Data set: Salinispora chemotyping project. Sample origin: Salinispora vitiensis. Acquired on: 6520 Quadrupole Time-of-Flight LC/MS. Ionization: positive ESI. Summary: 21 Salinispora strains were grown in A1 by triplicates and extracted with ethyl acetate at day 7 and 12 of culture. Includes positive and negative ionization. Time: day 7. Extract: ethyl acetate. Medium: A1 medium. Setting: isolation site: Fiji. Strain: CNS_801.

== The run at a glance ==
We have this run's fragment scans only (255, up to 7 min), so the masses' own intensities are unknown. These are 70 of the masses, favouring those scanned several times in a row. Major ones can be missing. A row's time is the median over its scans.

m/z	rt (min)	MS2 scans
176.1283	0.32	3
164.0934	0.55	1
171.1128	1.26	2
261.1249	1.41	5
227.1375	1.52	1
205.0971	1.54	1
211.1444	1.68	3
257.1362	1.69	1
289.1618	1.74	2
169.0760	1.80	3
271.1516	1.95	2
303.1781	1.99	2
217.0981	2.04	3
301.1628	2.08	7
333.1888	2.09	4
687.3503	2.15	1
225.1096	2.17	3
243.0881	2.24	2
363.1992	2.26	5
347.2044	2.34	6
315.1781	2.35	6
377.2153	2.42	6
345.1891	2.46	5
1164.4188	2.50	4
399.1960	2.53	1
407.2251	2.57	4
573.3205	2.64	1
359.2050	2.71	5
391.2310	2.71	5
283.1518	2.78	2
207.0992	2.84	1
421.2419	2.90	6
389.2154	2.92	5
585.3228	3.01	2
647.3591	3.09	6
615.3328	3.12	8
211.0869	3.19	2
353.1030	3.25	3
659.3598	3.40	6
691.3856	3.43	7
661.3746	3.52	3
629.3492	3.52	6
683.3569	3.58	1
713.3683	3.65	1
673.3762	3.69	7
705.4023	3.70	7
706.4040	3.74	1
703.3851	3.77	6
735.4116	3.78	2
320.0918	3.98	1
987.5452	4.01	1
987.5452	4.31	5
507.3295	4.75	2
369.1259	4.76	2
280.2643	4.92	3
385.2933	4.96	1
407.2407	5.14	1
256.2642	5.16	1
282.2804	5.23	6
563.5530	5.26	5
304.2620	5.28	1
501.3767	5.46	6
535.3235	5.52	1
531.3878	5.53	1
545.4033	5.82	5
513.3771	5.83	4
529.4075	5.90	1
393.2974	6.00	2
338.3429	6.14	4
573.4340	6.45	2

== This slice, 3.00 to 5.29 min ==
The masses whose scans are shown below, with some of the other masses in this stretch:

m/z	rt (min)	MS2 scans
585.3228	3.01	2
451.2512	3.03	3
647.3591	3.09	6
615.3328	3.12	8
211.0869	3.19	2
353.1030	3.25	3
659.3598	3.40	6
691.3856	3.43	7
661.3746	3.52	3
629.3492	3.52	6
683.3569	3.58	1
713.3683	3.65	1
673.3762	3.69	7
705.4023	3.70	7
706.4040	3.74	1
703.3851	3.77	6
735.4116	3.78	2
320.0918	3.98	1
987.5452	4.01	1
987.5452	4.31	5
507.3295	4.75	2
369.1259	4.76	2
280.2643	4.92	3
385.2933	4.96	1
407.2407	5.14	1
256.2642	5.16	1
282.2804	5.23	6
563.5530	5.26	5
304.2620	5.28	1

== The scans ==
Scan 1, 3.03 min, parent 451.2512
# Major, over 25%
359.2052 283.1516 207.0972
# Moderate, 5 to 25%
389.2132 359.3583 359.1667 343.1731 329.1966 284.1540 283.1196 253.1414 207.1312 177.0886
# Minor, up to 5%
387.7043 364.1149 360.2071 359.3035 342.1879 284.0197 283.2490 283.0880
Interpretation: Best ion formula, uncertain: C17H35N6O8+.
Ranked candidates for C17H34N6O8 [M+H]+:
COCOCN(COC)c1nc(N(COC)COC)nc(N(COC)COCOC)n1: 0.16
other: 0.84
Fragment ions:
389.2132 = C15H29N6O6+ (loss of C2H6O2)
359.2052 = C14H27N6O5+ (loss of C3H8O3)
343.1731 = C15H25N3O6+•
342.1879 = C12H28N3O8+
177.0886 = C7H9N6+

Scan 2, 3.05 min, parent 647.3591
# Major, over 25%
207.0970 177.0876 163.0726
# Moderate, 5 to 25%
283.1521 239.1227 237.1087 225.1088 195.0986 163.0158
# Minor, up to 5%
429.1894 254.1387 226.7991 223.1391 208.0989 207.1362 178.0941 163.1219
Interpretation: Best ion formula, uncertain: C24H47N12O9+.
Ranked candidates for C24H46N12O9 [M+H]+:
COCN(COC)c1nc(NCOCNc2nc(N(COC)COC)nc(N(COC)COC)n2)nc(N(COC)COC)n1: 0.33
other: 0.67
Fragment ions:
239.1227 = C8H19N2O6+
163.0726 = C6H7N6+

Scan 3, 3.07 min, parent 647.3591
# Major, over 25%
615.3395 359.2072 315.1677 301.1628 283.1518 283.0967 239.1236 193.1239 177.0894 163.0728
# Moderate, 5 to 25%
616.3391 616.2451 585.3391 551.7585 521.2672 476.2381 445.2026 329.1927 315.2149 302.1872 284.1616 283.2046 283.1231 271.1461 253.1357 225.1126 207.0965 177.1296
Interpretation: Best ion formula, uncertain: C40H47N4O4+. A better scan would help confirm this.
Fragment ions:
616.3391 = C39H44N4O3+•
521.2672 = C35H37O4+
445.2026 = C29H25N4O+
359.2072 = C19H27N4O3+
315.1677 = C18H23N2O3+
284.1616 = C13H22N3O4+
283.2046 = C20H27O+
283.1518 = C13H21N3O4+•
283.1231 = C20H15N2+
271.1461 = C21H19+
163.0728 = C8H9N3O+•

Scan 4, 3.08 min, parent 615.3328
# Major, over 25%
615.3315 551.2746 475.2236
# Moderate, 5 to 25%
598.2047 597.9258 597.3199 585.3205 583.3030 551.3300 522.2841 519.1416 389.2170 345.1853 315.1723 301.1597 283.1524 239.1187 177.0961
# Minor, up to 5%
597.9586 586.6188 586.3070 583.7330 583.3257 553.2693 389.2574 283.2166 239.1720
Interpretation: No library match. No confident formula. Neutral losses: H2O to 597.3199, CH2O to 585.3205, CH4O to 583.3030.

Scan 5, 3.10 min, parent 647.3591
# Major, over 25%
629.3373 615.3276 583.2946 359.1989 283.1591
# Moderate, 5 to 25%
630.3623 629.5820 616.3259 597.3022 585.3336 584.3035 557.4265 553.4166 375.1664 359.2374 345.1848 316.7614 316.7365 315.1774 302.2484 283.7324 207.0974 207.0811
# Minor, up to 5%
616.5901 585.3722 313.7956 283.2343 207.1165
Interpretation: Best ion formula, uncertain: C40H47N4O4+. A better scan would help confirm this.
Ranked candidates for C40H46N4O4 [M+H]+:
CCC12C=CCN3CCC4(c5ccccc5NC45OC4(CC)CC67CC(C(=O)OC)=C8Nc9ccccc9C8(CCN6C4C5C1)C7O)C32: 0.15
CCC12CC34CC(C(=O)OC)=C5Nc6ccccc6C56CCN3C1C1CC3(C(C)O)CCCN5CCC7(c8ccccc8N(C64)C17O2)C53 (in silico): 0.03
other: 0.82
Fragment ions:
615.3276 = C39H43N4O3+ (loss of CH4O)
585.3336 = C39H43N3O2+•
584.3035 = C39H40N2O3+•
583.2946 = C39H39N2O3+
359.2374 = C26H31O+
359.1989 = C25H27O2+
345.1848 = C24H25O2+
302.2484 = C20H32NO+
207.1165 = C16H15+
207.0811 = C15H11O+

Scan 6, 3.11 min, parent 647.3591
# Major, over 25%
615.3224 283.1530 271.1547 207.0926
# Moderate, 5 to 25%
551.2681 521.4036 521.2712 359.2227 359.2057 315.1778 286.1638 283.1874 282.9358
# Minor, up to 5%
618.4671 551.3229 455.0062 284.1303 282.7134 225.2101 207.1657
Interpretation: Best ion formula, uncertain: C40H47N4O4+. A better scan would help confirm this.
Ranked candidates for C40H46N4O4 [M+H]+:
CCC12C=CCN3CCC4(c5ccccc5NC45OC4(CC)CC67CC(C(=O)OC)=C8Nc9ccccc9C8(CCN6C4C5C1)C7O)C32: 0.15
CCC12CC34CC(C(=O)OC)=C5Nc6ccccc6C56CCN3C1C1CC3(C(C)O)CCCN5CCC7(c8ccccc8N(C64)C17O2)C53 (in silico): 0.03
other: 0.82
Fragment ions:
359.2057 = C19H27N4O3+
283.1530 = C16H19N4O+
271.1547 = C15H19N4O+
207.0926 = C14H11N2+

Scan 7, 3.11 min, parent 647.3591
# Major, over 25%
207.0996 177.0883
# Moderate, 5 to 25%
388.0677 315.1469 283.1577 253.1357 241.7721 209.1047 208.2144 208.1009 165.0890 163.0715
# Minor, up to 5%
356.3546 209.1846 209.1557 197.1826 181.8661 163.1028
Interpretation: Best ion formula, uncertain: C40H47N4O4+.
Fragment ions:
283.1577 = C18H21NO2+•
207.0996 = C10H13N3O2+•
177.0883 = C9H11N3O+•
163.0715 = C5H11N2O4+

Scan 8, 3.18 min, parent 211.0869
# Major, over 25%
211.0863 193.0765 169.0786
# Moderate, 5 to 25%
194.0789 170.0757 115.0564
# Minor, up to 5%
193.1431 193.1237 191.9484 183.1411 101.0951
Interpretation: [M+H]+ of C13H10N2O; a weak lead is 1-acetyl beta carboline, CC(=O)c1nccc2c1[nH]c1ccccc12 or something close to it. A better scan would help confirm this.
Ranked candidates for C13H10N2O [M+H]+:
1-acetyl beta carboline, CC(=O)c1nccc2c1[nH]c1ccccc12: 0.43
1-(1H-perimidin-2-yl)ethanone, CC(=O)C1=Nc2cccc3cccc(c23)N1: 0.05
1-(9H-pyrido[3,4-b]indol-4-yl)ethanone, CC(=O)c1cncc2[nH]c3ccccc3c12: 0.03
other: 0.49
Fragment ions:
211.0863 = C13H11N2O+ (precursor)
193.0765 = C13H9N2+ (loss of H2O)

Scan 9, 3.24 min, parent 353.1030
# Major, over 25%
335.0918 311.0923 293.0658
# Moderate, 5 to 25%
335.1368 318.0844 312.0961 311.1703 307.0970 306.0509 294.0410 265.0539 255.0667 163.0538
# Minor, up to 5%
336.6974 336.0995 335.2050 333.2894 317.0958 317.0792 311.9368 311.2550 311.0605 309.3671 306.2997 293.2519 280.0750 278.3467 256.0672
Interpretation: C20H17O6+; most likely C20H16O6 as [M+H]+. No structure assigned. A better scan would help confirm this.
Ranked candidates for C20H16O6 [M+H]+:
COc1cccc2c1C(=O)c1c(O)cc3c(c1C2=O)C(=O)CC(C)(O)C3: 0.28
CCC1(O)CC(=O)c2c(cc(O)c3c2C(=O)c2cccc(O)c2C3=O)C1: 0.09
other: 0.63
Fragment ions:
335.0918 = C20H15O5+ (loss of H2O)
317.0792 = C20H13O4+ (loss of 2 H2O)
311.0923 = C18H15O5+ (loss of C2H2O)
307.0970 = C19H15O4+ (loss of CH2O2)
163.0538 = C13H7+

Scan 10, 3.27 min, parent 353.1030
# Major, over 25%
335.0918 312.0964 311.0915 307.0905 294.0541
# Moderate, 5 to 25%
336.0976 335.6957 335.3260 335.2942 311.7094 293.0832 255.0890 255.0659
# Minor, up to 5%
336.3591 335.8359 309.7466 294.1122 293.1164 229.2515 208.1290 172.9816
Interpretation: C20H17O6+; most likely C20H16O6 as [M+H]+. No structure assigned.
Ranked candidates for C20H16O6 [M+H]+:
COc1cccc2c1C(=O)c1c(O)cc3c(c1C2=O)C(=O)CC(C)(O)C3: 0.31
CCC1(O)CC(=O)c2c(cc(O)c3c2C(=O)c2cccc(O)c2C3=O)C1: 0.10
other: 0.59
Fragment ions:
335.0918 = C20H15O5+ (loss of H2O)
311.0915 = C18H15O5+ (loss of C2H2O)
255.0659 = C15H11O4+ (loss of C5H6O2)

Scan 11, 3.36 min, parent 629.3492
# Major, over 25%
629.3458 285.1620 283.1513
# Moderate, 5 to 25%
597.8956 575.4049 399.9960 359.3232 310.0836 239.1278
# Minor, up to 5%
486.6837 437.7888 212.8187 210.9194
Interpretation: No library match. Tentative formulas, best first: C39H49O7+ 0.18.

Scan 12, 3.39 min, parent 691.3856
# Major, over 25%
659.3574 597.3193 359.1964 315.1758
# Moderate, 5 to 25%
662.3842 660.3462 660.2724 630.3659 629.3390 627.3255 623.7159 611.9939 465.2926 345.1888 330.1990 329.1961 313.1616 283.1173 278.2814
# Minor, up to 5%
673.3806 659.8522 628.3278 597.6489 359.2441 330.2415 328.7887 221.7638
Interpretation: Best ion formula, uncertain: C42H51N4O5+.
Ranked candidates for C42H50N4O5 [M+H]+:
CCC12CC3CC4(CN5CCC67C(=C(C(=O)OC)CC8(CCOC48)C56)Nc4ccccc47)CN4c5ccccc5C5(CCN(CC(O)C1O)C25)C34: 0.05
CCc1c(CC)c2cc3nc(cc4[nH]c(cc5nc(cc1[nH]2)C(=O)C5(CC)CC)c(CC)c4CC)C1=CCC(C(=O)OC)=C(C(=O)OC)C13CC: 0.04
CCc1c(CC)c2cc3nc(cc4[nH]c(cc5nc(cc1[nH]2)C(=O)C5(CC)CC)c(CC)c4CC)C1(CC)C3=CCC(C(=O)OC)=C1C(=O)OC: 0.04
other: 0.87
Fragment ions:
660.3462 = C41H46N3O5+ (loss of CH5N)
659.3574 = C41H47N4O4+ (loss of CH4O)
630.3659 = C41H48N3O3+ (loss of CH3NO2)
629.3390 = C41H45N2O4+ (loss of CH6N2O)
597.3193 = C39H41N4O2+
465.2926 = C32H37N2O+
359.2441 = C20H31N4O2+
359.1964 = C20H27N2O4+
330.1990 = C24H26O+•
329.1961 = C18H25N4O2+
315.1758 = C23H23O+
313.1616 = C14H23N3O5+•
283.1173 = C15H15N4O2+

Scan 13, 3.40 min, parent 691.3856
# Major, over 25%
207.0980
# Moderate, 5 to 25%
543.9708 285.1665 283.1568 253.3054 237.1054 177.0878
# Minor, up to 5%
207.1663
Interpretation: Best ion formula, uncertain: C42H51N4O5+. A better scan would help confirm this.
Ranked candidates for C42H50N4O5 [M+H]+:
CCC12CC3CC4(CN5CCC67C(=C(C(=O)OC)CC8(CCOC48)C56)Nc4ccccc47)CN4c5ccccc5C5(CCN(CC(O)C1O)C25)C34: 0.04
CCc1c(CC)c2cc3nc(cc4[nH]c(cc5nc(cc1[nH]2)C(=O)C5(CC)CC)c(CC)c4CC)C1=CCC(C(=O)OC)=C(C(=O)OC)C13CC: 0.03
CCc1c(CC)c2cc3nc(cc4[nH]c(cc5nc(cc1[nH]2)C(=O)C5(CC)CC)c(CC)c4CC)C1(CC)C3=CCC(C(=O)OC)=C1C(=O)OC: 0.03
other: 0.90
Fragment ions:
285.1665 = C13H23N3O4+•
207.0980 = C7H15N2O5+
177.0878 = C6H13N2O4+

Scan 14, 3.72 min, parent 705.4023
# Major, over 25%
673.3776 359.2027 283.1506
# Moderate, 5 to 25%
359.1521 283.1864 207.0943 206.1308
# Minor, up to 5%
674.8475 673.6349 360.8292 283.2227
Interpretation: C44H51F2N4O2+ fits the precursor's mass; [M+H]+ of C44H50F2N4O2. Structure not assigned.
Fragment ions:
359.2027 = C20H25F2N4+
207.0943 = C8H13F2N2O2+
206.1308 = C8H17FN3O2+

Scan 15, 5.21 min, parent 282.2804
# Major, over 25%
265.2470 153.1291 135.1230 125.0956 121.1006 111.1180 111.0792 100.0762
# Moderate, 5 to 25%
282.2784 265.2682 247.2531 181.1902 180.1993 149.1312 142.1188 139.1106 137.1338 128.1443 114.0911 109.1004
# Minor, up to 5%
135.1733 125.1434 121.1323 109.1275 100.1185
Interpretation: The ion is C18H36NO+. May be an in-source fragment.
Fragment ions:
282.2784 = C18H36NO+ (precursor)
149.1312 = C11H17+
139.1106 = C9H15O+
128.1443 = C8H18N+
125.0956 = C8H13O+
121.1006 = C9H13+
114.0911 = C6H12NO+
111.0792 = C7H11O+
109.1004 = C8H13+
100.0762 = C5H10NO+

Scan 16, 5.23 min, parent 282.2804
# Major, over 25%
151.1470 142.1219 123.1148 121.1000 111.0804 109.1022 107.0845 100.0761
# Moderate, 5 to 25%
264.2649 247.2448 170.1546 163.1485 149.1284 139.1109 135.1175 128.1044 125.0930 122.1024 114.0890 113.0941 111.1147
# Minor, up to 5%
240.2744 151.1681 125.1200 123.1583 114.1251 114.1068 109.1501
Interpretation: The ion is C18H36NO+. May be an in-source fragment.
Fragment ions:
170.1546 = C10H20NO+
151.1470 = C11H19+
142.1219 = C8H16NO+
139.1109 = C9H15O+
135.1175 = C10H15+
121.1000 = C9H13+
111.0804 = C7H11O+
107.0845 = C8H11+
100.0761 = C5H10NO+

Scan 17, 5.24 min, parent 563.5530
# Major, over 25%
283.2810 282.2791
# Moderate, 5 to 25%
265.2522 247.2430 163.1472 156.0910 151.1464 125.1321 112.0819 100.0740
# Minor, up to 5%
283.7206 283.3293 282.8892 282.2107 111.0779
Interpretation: The ion is C36H71N2O2+.
Fragment ions:
282.2791 = C18H36NO+
265.2522 = C18H33O+
247.2430 = C18H31+
163.1472 = C12H19+
125.1321 = C9H17+

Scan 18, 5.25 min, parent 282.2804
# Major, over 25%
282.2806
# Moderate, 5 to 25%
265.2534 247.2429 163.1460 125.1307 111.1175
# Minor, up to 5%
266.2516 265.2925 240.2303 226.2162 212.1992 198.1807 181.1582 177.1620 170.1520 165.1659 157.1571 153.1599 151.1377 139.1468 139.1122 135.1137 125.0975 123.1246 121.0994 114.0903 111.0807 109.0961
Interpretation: The ion is C18H36NO+. Likely class: Fatty Acyls. May be an in-source fragment.
Fragment ions:
282.2806 = C18H36NO+ (precursor)
265.2534 = C18H33O+ (loss of NH3)
247.2429 = C18H31+ (loss of H2O + NH3)
240.2303 = C15H30NO+ (loss of C3H6)
226.2162 = C14H28NO+ (loss of C4H8)
212.1992 = C13H26NO+ (loss of C5H10)
181.1582 = C12H21O+
139.1468 = C10H19+
139.1122 = C9H15O+
114.0903 = C6H12NO+
111.1175 = C8H15+
111.0807 = C7H11O+

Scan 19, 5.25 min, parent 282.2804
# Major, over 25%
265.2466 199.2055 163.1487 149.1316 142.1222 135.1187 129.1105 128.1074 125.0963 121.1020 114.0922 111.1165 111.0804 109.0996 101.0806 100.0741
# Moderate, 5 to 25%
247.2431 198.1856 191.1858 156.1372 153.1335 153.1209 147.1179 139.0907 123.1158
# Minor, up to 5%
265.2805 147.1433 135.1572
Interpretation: The ion is C18H36NO+. May be an in-source fragment.
Fragment ions:
247.2431 = C18H31+ (loss of H2O + NH3)
199.2055 = C13H27O+ (loss of C5H9N)
198.1856 = C12H24NO+ (loss of C6H12)
156.1372 = C9H18NO+
149.1316 = C11H17+
142.1222 = C8H16NO+
128.1074 = C7H14NO+
125.0963 = C8H13O+
123.1158 = C9H15+
121.1020 = C9H13+
114.0922 = C6H12NO+
111.1165 = C8H15+
111.0804 = C7H11O+

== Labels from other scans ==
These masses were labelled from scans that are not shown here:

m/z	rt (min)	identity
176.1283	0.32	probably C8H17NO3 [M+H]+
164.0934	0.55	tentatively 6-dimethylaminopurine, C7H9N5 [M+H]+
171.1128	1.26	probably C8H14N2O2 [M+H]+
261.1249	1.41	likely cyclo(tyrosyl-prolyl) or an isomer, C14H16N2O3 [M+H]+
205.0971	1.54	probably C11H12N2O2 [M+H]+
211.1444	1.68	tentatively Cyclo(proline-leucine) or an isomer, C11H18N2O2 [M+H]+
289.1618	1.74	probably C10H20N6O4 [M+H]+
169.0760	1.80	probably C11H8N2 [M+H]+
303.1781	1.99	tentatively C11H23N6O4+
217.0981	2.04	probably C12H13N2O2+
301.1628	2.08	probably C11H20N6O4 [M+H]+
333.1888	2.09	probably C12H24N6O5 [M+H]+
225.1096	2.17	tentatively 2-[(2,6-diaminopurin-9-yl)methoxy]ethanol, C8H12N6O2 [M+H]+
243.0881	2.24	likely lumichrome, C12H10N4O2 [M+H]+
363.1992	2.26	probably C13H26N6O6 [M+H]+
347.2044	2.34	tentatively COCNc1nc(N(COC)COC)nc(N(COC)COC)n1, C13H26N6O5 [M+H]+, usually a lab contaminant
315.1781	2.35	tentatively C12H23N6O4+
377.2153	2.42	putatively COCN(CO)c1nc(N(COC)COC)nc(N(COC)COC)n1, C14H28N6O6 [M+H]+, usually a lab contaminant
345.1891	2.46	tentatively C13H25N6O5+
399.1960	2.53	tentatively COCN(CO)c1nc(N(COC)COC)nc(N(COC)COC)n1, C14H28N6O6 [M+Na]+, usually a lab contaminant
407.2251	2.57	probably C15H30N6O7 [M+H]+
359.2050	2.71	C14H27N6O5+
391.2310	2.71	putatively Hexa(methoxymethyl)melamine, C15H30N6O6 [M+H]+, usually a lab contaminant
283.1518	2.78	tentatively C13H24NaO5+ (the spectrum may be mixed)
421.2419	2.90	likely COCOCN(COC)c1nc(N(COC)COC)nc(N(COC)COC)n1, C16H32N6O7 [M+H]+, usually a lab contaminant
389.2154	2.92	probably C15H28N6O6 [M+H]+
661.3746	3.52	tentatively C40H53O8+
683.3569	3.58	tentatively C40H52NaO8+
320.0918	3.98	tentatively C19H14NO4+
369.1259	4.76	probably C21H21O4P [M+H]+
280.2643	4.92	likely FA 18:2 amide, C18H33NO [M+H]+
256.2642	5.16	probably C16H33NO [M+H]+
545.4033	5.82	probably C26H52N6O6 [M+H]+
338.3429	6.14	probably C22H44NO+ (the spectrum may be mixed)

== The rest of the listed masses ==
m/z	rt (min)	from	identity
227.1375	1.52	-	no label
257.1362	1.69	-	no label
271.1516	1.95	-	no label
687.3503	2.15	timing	probably [2M+Na]+ of the molecule that gives 333.1888 (C12H24N6O5)
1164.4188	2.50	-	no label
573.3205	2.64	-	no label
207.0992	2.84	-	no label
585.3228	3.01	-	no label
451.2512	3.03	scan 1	tentatively C17H35N6O8+
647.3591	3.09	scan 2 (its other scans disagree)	tentatively C24H47N12O9+
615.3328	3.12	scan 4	no label
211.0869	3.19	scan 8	tentatively 1-acetyl beta carboline or an isomer, C13H10N2O [M+H]+
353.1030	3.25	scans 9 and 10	probably C20H16O6 [M+H]+
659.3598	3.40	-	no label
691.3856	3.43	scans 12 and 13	tentatively C42H51N4O5+
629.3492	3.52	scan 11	no label
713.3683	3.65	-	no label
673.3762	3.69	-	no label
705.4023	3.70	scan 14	probably C44H50F2N4O2 [M+H]+
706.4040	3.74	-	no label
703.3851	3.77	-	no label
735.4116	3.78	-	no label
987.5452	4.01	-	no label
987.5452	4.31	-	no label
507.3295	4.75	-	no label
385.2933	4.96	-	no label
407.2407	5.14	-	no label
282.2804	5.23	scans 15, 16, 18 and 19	C18H36NO+
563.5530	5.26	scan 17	C36H71N2O2+
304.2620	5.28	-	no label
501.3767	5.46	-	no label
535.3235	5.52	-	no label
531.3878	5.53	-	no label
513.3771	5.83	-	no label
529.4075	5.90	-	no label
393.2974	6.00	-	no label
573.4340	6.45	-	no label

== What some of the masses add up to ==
- At 2.09 min, 2 masses probably come from one molecule, C12H24N6O5: 333.1888 [M+H]+ and 687.3503 [2M+Na]+.